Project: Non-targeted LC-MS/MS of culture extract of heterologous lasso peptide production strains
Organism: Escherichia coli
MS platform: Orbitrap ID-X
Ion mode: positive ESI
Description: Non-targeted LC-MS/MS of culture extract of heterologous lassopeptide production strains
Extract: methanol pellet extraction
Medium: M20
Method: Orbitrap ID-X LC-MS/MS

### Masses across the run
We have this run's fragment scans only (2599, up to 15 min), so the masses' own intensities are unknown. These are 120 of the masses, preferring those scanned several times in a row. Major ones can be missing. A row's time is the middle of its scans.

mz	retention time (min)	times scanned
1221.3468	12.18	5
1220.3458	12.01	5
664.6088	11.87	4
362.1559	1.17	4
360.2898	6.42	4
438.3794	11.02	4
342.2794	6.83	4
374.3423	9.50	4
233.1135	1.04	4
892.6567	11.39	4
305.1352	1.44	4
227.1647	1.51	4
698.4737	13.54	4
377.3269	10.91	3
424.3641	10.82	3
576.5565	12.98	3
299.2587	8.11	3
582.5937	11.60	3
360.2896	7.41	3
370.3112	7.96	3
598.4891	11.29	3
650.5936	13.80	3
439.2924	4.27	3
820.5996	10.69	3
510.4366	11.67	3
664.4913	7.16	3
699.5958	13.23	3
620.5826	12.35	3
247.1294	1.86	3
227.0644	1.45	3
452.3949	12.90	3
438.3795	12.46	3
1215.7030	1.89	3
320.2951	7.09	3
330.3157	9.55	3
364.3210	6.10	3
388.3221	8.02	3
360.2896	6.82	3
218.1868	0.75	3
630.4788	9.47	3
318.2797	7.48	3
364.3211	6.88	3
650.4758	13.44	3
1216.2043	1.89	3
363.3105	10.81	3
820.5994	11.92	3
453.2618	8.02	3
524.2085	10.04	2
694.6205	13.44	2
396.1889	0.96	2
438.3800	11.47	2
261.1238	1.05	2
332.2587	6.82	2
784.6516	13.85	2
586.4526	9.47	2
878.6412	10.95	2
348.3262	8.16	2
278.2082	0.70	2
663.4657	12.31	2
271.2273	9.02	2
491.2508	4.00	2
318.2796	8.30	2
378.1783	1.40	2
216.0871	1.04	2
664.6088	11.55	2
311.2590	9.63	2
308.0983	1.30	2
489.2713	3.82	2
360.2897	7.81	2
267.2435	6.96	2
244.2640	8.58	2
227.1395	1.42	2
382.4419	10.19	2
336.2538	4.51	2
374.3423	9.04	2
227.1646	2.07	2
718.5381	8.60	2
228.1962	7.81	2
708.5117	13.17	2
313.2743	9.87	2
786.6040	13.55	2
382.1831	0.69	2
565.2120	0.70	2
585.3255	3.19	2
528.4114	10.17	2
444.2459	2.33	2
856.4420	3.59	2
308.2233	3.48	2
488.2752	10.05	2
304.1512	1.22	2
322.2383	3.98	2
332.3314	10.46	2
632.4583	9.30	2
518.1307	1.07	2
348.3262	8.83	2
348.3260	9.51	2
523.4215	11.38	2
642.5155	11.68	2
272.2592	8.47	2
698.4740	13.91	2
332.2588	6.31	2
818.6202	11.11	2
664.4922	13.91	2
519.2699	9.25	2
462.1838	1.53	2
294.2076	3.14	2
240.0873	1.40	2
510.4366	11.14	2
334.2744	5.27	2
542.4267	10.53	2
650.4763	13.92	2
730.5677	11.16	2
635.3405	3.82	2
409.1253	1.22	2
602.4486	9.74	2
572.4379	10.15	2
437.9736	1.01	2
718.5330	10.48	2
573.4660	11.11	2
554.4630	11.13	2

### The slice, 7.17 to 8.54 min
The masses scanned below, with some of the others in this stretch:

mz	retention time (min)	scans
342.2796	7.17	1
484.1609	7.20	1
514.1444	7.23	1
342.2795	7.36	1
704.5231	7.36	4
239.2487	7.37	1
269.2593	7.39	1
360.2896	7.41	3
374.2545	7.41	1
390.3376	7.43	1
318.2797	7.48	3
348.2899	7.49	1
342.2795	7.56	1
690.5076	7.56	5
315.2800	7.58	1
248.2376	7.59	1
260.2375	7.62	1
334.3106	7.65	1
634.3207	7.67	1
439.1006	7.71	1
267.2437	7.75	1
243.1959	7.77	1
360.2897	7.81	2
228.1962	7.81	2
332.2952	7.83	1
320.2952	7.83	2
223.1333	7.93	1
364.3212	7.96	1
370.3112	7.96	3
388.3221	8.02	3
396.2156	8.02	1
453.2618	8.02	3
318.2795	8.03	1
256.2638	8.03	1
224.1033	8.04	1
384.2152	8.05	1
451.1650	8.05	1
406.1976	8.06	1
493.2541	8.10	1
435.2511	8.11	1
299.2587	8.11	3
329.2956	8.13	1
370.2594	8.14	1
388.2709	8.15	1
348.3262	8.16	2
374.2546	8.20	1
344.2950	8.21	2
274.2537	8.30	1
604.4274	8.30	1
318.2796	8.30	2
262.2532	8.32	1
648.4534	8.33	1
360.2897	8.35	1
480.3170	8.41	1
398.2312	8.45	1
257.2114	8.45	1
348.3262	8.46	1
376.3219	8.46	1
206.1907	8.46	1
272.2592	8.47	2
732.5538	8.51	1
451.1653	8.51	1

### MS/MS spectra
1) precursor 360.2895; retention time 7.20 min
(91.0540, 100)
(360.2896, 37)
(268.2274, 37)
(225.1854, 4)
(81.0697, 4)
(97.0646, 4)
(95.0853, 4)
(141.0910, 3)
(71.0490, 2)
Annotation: Composition C23H38NO2+; not identified further.
Annotated peaks:
360.2896 precursor
268.2274 C16H30NO2+ (loss of C7H8)
225.1854 C14H25O2+ (loss of C9H13N)
91.0540 C7H7+
81.0697 C6H9+

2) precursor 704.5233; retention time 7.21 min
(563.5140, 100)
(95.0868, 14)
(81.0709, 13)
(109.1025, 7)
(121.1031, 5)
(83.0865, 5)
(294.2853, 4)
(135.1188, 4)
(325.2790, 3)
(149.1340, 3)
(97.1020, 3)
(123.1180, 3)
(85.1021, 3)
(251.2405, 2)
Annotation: Composition C38H75NO8P+; not identified further.
Annotated peaks:
563.5140 C33H72O4P+ (loss of C5H3NO4)

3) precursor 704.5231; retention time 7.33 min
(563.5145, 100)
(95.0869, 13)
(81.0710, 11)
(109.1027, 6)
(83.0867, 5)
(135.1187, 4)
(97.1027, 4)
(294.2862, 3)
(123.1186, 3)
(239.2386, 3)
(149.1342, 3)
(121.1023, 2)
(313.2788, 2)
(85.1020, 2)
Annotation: Composition C38H75NO8P+; not identified further. Class: Glycerophospholipids.
Annotated peaks:
563.5145 C33H72O4P+ (loss of C5H3NO4)

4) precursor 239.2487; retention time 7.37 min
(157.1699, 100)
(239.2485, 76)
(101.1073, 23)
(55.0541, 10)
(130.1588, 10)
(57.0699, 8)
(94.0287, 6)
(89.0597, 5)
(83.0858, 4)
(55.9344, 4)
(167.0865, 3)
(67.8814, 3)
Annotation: Likely formula C15H30N2 ([M+H]+, ion C15H31N2+).
Annotated peaks:
239.2485 precursor
157.1699 C9H21N2+ (loss of C6H10)
130.1588 C8H20N+ (loss of C7H11N)
101.1073 C5H13N2+ (loss of C10H18)
57.0699 C4H9+ (loss of C11H22N2)
55.0541 C4H7+ (loss of C11H24N2)
Ranked candidates for C15H30N2 [M+H]+:
CCCCN(C=NC1CCCCC1)CCCC (in silico), p=0.18
something else, p=0.82

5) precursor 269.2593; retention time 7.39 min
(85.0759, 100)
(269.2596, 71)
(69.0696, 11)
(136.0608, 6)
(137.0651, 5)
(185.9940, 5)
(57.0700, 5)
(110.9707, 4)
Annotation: Composition C16H33N2O+; not identified further.
Annotated peaks:
269.2596 precursor
85.0759 C4H9N2+ (loss of C12H24O)
69.0696 C5H9+
57.0700 C4H9+

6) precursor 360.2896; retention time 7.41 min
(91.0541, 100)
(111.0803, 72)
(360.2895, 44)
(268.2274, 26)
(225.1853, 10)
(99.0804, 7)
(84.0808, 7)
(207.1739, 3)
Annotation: Composition C23H38NO2+; not identified further.
Annotated peaks:
360.2895 precursor
268.2274 C16H30NO2+ (loss of C7H8)
225.1853 C14H25O2+ (loss of C9H13N)
111.0803 C7H11O+
99.0804 C6H11O+
91.0541 C7H7+
84.0808 C5H10N+

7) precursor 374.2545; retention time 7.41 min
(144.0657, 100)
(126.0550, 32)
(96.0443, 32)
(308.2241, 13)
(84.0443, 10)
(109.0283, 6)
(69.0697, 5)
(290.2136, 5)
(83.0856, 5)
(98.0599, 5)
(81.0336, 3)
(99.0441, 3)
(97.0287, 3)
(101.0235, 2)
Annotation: Composition C19H36NO6+; not identified further.
Annotated peaks:
144.0657 C6H10NO3+
126.0550 C6H8NO2+
109.0283 C6H5O2+
98.0599 C5H8NO+
96.0443 C5H6NO+
84.0443 C4H6NO+
83.0856 C6H11+
69.0697 C5H9+

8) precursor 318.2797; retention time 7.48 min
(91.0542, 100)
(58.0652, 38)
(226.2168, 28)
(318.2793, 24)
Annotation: Likely formula C21H36NO ([M]+, ion C21H36NO+). Class: Benzene and substituted derivatives.
Annotated peaks:
318.2793 precursor
226.2168 C14H28NO+ (loss of C7H8)
91.0542 C7H7+
58.0652 C3H8N+
Ranked candidates for C21H36NO [M]+:
CC(=O)CCCCCCCCCC[N+](C)(C)Cc1ccccc1 (in silico), p=0.23
something else, p=0.77

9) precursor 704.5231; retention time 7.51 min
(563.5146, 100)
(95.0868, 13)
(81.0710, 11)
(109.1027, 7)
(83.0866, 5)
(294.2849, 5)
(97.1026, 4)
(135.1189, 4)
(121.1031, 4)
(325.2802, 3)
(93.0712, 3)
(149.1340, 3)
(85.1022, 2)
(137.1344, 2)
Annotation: Composition C38H75NO8P+; not identified further.
Annotated peaks:
563.5146 C33H72O4P+ (loss of C5H3NO4)

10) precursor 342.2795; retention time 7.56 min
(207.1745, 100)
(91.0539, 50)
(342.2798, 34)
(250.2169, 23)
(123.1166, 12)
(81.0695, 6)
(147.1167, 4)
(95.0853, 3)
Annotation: Composition C23H36NO+; not identified further.
Annotated peaks:
342.2798 precursor
250.2169 C16H28NO+ (loss of C7H8)
207.1745 C14H23O+ (loss of C9H13N)
123.1166 C9H15+
91.0539 C7H7+
81.0695 C6H9+

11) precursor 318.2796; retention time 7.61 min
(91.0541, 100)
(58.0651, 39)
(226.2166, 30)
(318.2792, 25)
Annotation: Likely formula C21H36NO ([M]+, ion C21H36NO+). Class: Benzene and substituted derivatives.
Annotated peaks:
318.2792 precursor
226.2166 C14H28NO+ (loss of C7H8)
91.0541 C7H7+
58.0651 C3H8N+
Ranked candidates for C21H36NO [M]+:
CC(=O)CCCCCCCCCC[N+](C)(C)Cc1ccccc1 (in silico), p=0.23
something else, p=0.77

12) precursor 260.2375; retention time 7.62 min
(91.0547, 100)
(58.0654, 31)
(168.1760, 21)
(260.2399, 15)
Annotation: Likely formula C18H29N ([M+H]+, ion C18H30N+).
Annotated peaks:
260.2399 precursor
91.0547 C7H7+ (loss of C11H23N)
58.0654 C3H8N+
Ranked candidates for C18H29N [M+H]+:
N-benzyl-5-cyclohexylpentan-1-amine, c1ccc(CNCCCCCC2CCCCC2)cc1, p=0.06
N-benzyl-N-methyldec-9-en-1-amine, C=CCCCCCCCCN(C)Cc1ccccc1, p=0.04
something else, p=0.90

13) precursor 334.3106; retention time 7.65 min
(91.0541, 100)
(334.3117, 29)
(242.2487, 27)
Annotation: Composition C22H40NO+; not identified further. Class: Benzene and substituted derivatives.
Annotated peaks:
334.3117 precursor
91.0541 C7H7+

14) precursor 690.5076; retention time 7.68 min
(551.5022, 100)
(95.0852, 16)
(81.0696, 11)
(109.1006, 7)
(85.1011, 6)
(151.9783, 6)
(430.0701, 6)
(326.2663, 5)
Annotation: Composition C37H73NO8P+; not identified further. Class: Glycerophospholipids.
Annotated peaks:
551.5022 C35H67O4+ (loss of C2H6NO4P)
109.1006 C8H13+
95.0852 C7H11+
85.1011 C6H13+
81.0696 C6H9+

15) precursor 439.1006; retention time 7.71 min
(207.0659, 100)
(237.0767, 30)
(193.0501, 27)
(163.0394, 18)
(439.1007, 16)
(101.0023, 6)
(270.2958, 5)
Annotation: Tentatively COC(=O)c1ccc(C(=O)OCCOC(=O)c2ccc(C(=O)OCCO)cc2)cc1 (C21H20O9, [M+Na]+).
Annotated peaks:
439.1007 precursor
207.0659 C11H11O4+
193.0501 C10H9O4+
163.0394 C9H7O3+
Ranked candidates for C21H20O9 [M+Na]+:
COC(=O)c1ccc(C(=O)OCCOC(=O)c2ccc(C(=O)OCCO)cc2)cc1, p=0.51
COC(=O)c1ccccc1C(=O)OCCOC(=O)c1ccccc1C(=O)OCCO (in silico), p=0.03
something else, p=0.46

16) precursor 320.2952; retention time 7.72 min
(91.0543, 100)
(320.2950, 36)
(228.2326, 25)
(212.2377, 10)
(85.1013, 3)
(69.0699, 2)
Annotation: Composition C21H38NO+; not identified further.
Annotated peaks:
320.2950 precursor
228.2326 C14H30NO+ (loss of C7H8)
212.2377 C14H30N+ (loss of C7H8O)
91.0543 C7H7+

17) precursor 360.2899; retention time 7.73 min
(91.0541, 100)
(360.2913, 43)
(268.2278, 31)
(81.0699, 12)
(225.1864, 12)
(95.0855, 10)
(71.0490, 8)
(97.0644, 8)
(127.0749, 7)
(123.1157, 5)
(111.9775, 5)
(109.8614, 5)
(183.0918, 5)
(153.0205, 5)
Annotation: Composition C23H38NO2+; not identified further. Class: Benzene and substituted derivatives.
Annotated peaks:
360.2913 precursor
268.2278 C16H30NO2+ (loss of C7H8)
127.0749 C7H11O2+
123.1157 C9H15+
97.0644 C6H9O+
95.0855 C7H11+
91.0541 C7H7+
81.0699 C6H9+
71.0490 C4H7O+

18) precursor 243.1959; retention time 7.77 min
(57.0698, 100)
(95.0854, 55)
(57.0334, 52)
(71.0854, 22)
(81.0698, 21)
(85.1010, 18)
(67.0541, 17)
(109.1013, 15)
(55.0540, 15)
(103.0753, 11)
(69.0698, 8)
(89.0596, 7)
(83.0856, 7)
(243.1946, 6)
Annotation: Composition C14H27O3+; not identified further. Class: Glycerolipids.
Annotated peaks:
243.1946 precursor
109.1013 C8H13+ (loss of C6H14O3)
103.0753 C5H11O2+ (loss of C9H16O)
95.0854 C7H11+ (loss of C7H16O3)
85.1010 C6H13+ (loss of C8H14O3)
83.0856 C6H11+ (loss of C8H16O3)
81.0698 C6H9+ (loss of C8H18O3)
71.0854 C5H11+ (loss of C9H16O3)
69.0698 C5H9+ (loss of C9H18O3)
67.0541 C5H7+ (loss of C9H20O3)
57.0698 C4H9+ (loss of C10H18O3)
57.0334 C3H5O+ (loss of C11H22O2)
55.0540 C4H7+ (loss of C10H20O3)

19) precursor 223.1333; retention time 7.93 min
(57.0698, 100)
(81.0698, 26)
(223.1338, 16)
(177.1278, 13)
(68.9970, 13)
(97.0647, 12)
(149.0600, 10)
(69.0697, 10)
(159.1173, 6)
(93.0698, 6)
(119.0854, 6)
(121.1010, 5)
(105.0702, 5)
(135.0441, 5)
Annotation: Composition C13H19O3+; not identified further.
Annotated peaks:
223.1338 precursor
177.1278 C12H17O+ (loss of CH2O2)
159.1173 C12H15+ (loss of CH2O2 + H2O)
149.0600 C9H9O2+ (loss of C4H10O)
135.0441 C8H7O2+ (loss of C5H12O)
121.1010 C9H13+ (loss of C4H6O3)
119.0854 C9H11+ (loss of C4H8O3)
105.0702 C8H9+ (loss of C5H10O3)
97.0647 C6H9O+ (loss of C7H10O2)
93.0698 C7H9+ (loss of C6H10O3)
81.0698 C6H9+ (loss of C7H10O3)
69.0697 C5H9+ (loss of C8H10O3)
68.9970 C3HO2+ (loss of C10H18O)
57.0698 C4H9+ (loss of C9H10O3)

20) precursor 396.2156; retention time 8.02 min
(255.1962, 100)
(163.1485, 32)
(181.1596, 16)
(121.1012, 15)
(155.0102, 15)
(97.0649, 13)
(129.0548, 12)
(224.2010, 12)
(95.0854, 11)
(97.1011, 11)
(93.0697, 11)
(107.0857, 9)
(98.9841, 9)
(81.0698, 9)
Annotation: [M+H]+ of LPE 12:1, C17H34NO7P (rule-based lipid annotation).
Annotated peaks:
255.1962 C15H27O3+ (loss of C2H8NO4P)
224.2010 C14H26NO+ (loss of C3H9O6P)
163.1485 C12H19+
155.0102 C3H8O5P+
129.0548 C6H9O3+
121.1012 C9H13+
107.0857 C8H11+
98.9841 H4O4P+
97.1011 C7H13+
97.0649 C6H9O+
95.0854 C7H11+
93.0697 C7H9+
81.0698 C6H9+

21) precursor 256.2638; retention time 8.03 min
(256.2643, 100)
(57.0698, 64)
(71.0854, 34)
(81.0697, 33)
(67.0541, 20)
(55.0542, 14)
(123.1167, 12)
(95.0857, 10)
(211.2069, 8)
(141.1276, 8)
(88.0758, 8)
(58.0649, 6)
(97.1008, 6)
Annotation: Likely formula C16H33NO ([M+H]+, ion C16H34NO+).
Annotated peaks:
256.2643 precursor
141.1276 C9H17O+ (loss of C7H17N)
123.1167 C9H15+
97.1008 C7H13+ (loss of C9H21NO)
95.0857 C7H11+
88.0758 C4H10NO+ (loss of C12H24)
81.0697 C6H9+
71.0854 C5H11+ (loss of C11H23NO)
67.0541 C5H7+
58.0649 C3H8N+ (loss of C13H26O)
57.0698 C4H9+ (loss of C12H25NO)
55.0542 C4H7+

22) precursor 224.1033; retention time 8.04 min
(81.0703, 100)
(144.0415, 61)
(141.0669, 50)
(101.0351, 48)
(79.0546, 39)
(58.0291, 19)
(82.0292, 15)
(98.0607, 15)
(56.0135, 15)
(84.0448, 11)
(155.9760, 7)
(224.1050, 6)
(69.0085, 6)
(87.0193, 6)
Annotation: Likely formula C10H13N3O3 ([M+H]+, ion C10H14N3O3+).
Annotated peaks:
224.1050 precursor
101.0351 C3H5N2O2+ (loss of C7H9NO)
98.0607 C5H8NO+ (loss of C5H6N2O2)
87.0193 C2H3N2O2+ (loss of C8H11NO)
84.0448 C4H6NO+ (loss of C6H8N2O2)
82.0292 C4H4NO+ (loss of C6H10N2O2)
81.0703 C6H9+ (loss of C4H5N3O3)
79.0546 C6H7+ (loss of C4H7N3O3)
69.0085 C2HN2O+ (loss of C8H13NO2)
58.0291 C2H4NO+ (loss of C8H10N2O2)
56.0135 C2H2NO+ (loss of C8H12N2O2)

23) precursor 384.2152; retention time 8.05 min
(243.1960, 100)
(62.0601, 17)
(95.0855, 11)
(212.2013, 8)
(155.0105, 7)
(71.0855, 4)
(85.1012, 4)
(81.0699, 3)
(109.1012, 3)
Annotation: LPE 11:0, C16H34NO7P, [M+H]+; lysophosphatidylethanolamine by its class-specific fragments.
Annotated peaks:
243.1960 C14H27O3+ (loss of C2H8NO4P)
212.2013 C13H26NO+ (loss of C3H9O6P)
155.0105 C3H8O5P+
95.0855 C7H11+
62.0601 C2H8NO+

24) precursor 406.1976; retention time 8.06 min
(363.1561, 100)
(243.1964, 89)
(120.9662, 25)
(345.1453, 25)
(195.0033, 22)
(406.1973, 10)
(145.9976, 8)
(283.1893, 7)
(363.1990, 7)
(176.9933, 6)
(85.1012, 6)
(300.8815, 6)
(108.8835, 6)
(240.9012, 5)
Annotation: Comes out with scan 23, and together they fit one molecule, C16H34NO7P, as [M+H]+ there and [M+Na]+ here. That would make the ion C16H34NNaO7P+.

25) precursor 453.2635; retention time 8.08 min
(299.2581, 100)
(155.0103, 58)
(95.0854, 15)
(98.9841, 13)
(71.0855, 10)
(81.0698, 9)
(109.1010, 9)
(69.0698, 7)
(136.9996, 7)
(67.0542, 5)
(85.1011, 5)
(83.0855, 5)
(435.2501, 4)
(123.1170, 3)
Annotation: Ion formula probably C21H42O8P+.
Annotated peaks:
435.2501 C21H40O7P+ (loss of H2O)
299.2581 C18H35O3+ (loss of C3H7O5P)
155.0103 C3H8O5P+
136.9996 C3H6O4P+
109.1010 C8H13+
98.9841 H4O4P+
95.0854 C7H11+
85.1011 C6H13+
83.0855 C6H11+
81.0698 C6H9+
71.0855 C5H11+
69.0698 C5H9+
67.0542 C5H7+

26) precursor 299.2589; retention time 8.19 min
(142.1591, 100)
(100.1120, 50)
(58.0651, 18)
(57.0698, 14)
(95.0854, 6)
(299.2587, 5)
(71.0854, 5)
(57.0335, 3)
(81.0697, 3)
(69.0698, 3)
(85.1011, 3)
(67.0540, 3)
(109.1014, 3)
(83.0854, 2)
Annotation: Composition C18H35O3+; not identified further. This scan alone may not settle the call. Some main peaks are unassigned, so the spectrum may be mixed.

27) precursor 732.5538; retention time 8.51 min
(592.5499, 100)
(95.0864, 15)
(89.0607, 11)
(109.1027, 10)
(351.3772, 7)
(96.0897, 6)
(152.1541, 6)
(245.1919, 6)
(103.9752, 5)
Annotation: Ion formula probably C40H79NO8P+. This scan alone may not settle the call.

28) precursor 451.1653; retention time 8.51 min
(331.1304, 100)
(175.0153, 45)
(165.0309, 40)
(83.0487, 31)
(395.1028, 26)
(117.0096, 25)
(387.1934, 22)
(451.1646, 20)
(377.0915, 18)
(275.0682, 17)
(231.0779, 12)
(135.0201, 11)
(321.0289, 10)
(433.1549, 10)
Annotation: Ion formula probably C19H33O8P2+.
Annotated peaks:
451.1646 precursor
433.1549 C19H31O7P2+ (loss of H2O)
395.1028 C15H25O8P2+ (loss of C4H8)
377.0915 C15H23O7P2+ (loss of C4H10O)
321.0289 C11H15O7P2+ (loss of C8H18O)
231.0779 C10H16O4P+
175.0153 C6H8O4P+
165.0309 C5H10O4P+
135.0201 C4H8O3P+
83.0487 C5H7O+

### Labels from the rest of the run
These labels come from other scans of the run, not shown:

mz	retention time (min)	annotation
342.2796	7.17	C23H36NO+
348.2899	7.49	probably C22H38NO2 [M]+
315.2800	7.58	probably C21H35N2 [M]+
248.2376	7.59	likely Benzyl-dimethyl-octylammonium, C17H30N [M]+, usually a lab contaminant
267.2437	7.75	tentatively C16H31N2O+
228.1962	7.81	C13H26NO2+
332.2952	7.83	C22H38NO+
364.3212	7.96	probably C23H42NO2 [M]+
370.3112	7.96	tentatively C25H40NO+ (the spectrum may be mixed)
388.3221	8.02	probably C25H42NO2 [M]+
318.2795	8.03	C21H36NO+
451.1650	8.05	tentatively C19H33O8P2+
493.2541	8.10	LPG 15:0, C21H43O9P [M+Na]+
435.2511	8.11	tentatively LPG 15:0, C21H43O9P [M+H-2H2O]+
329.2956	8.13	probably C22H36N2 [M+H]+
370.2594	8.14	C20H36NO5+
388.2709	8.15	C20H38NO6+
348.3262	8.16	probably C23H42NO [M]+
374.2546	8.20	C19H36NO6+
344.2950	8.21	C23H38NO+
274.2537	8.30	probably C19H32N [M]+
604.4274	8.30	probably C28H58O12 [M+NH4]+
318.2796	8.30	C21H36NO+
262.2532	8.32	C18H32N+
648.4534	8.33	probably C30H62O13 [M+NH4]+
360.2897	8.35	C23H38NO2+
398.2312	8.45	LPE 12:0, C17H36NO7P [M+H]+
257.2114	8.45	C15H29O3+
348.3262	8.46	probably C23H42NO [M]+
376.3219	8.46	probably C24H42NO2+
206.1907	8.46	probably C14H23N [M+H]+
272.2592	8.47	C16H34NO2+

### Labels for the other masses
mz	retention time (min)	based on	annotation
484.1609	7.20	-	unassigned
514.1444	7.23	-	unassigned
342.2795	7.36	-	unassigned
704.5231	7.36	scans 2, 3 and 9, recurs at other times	C38H75NO8P+ (perhaps background, or a peak's tail)
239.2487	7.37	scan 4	probably C15H30N2 [M+H]+
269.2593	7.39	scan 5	C16H33N2O+
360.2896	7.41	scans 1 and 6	C23H38NO2+
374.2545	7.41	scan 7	C19H36NO6+
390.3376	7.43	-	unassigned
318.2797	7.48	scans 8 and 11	probably C21H36NO [M]+
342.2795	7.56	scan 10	C23H36NO+
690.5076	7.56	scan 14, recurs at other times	C37H73NO8P+ (perhaps background, or a peak's tail)
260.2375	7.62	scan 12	probably C18H29N [M+H]+
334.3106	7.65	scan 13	C22H40NO+
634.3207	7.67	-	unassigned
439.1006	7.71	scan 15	tentatively COC(=O)c1ccc(C(=O)OCCOC(=O)c2ccc(C(=O)OCCO)cc2)cc1, C21H20O9 [M+Na]+, usually a lab contaminant
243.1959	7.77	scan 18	C14H27O3+
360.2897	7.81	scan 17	C23H38NO2+
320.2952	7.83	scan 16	C21H38NO+
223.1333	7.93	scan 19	C13H19O3+
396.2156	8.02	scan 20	LPE 12:1, C17H34NO7P [M+H]+
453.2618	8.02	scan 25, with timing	probably [M+H-H2O]+ of the molecule that gives 435.2511 (tentatively LPG 15:0)
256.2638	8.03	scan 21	probably C16H33NO [M+H]+
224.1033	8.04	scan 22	probably C10H13N3O3 [M+H]+
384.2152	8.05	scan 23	LPE 11:0, C16H34NO7P [M+H]+
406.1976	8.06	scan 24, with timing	probably [M+Na]+ of the molecule that gives 384.2152 (LPE 11:0)
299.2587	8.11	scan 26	probably C18H35O3+ (the spectrum may be mixed)
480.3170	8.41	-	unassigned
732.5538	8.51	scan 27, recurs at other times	tentatively C40H79NO8P+ (perhaps background, or a peak's tail)
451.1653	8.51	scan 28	tentatively C19H33O8P2+

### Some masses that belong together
- At 8.05 min, 2 masses probably come from one molecule, LPE 11:0 (C16H34NO7P): 384.2152 [M+H]+ and 406.1976 [M+Na]+.
- At 8.11 min, 2 masses probably come from one molecule, tentatively LPG 15:0 (C21H43O9P): 435.2511 [M+H-2H2O]+ and 453.2618 [M+H-H2O]+.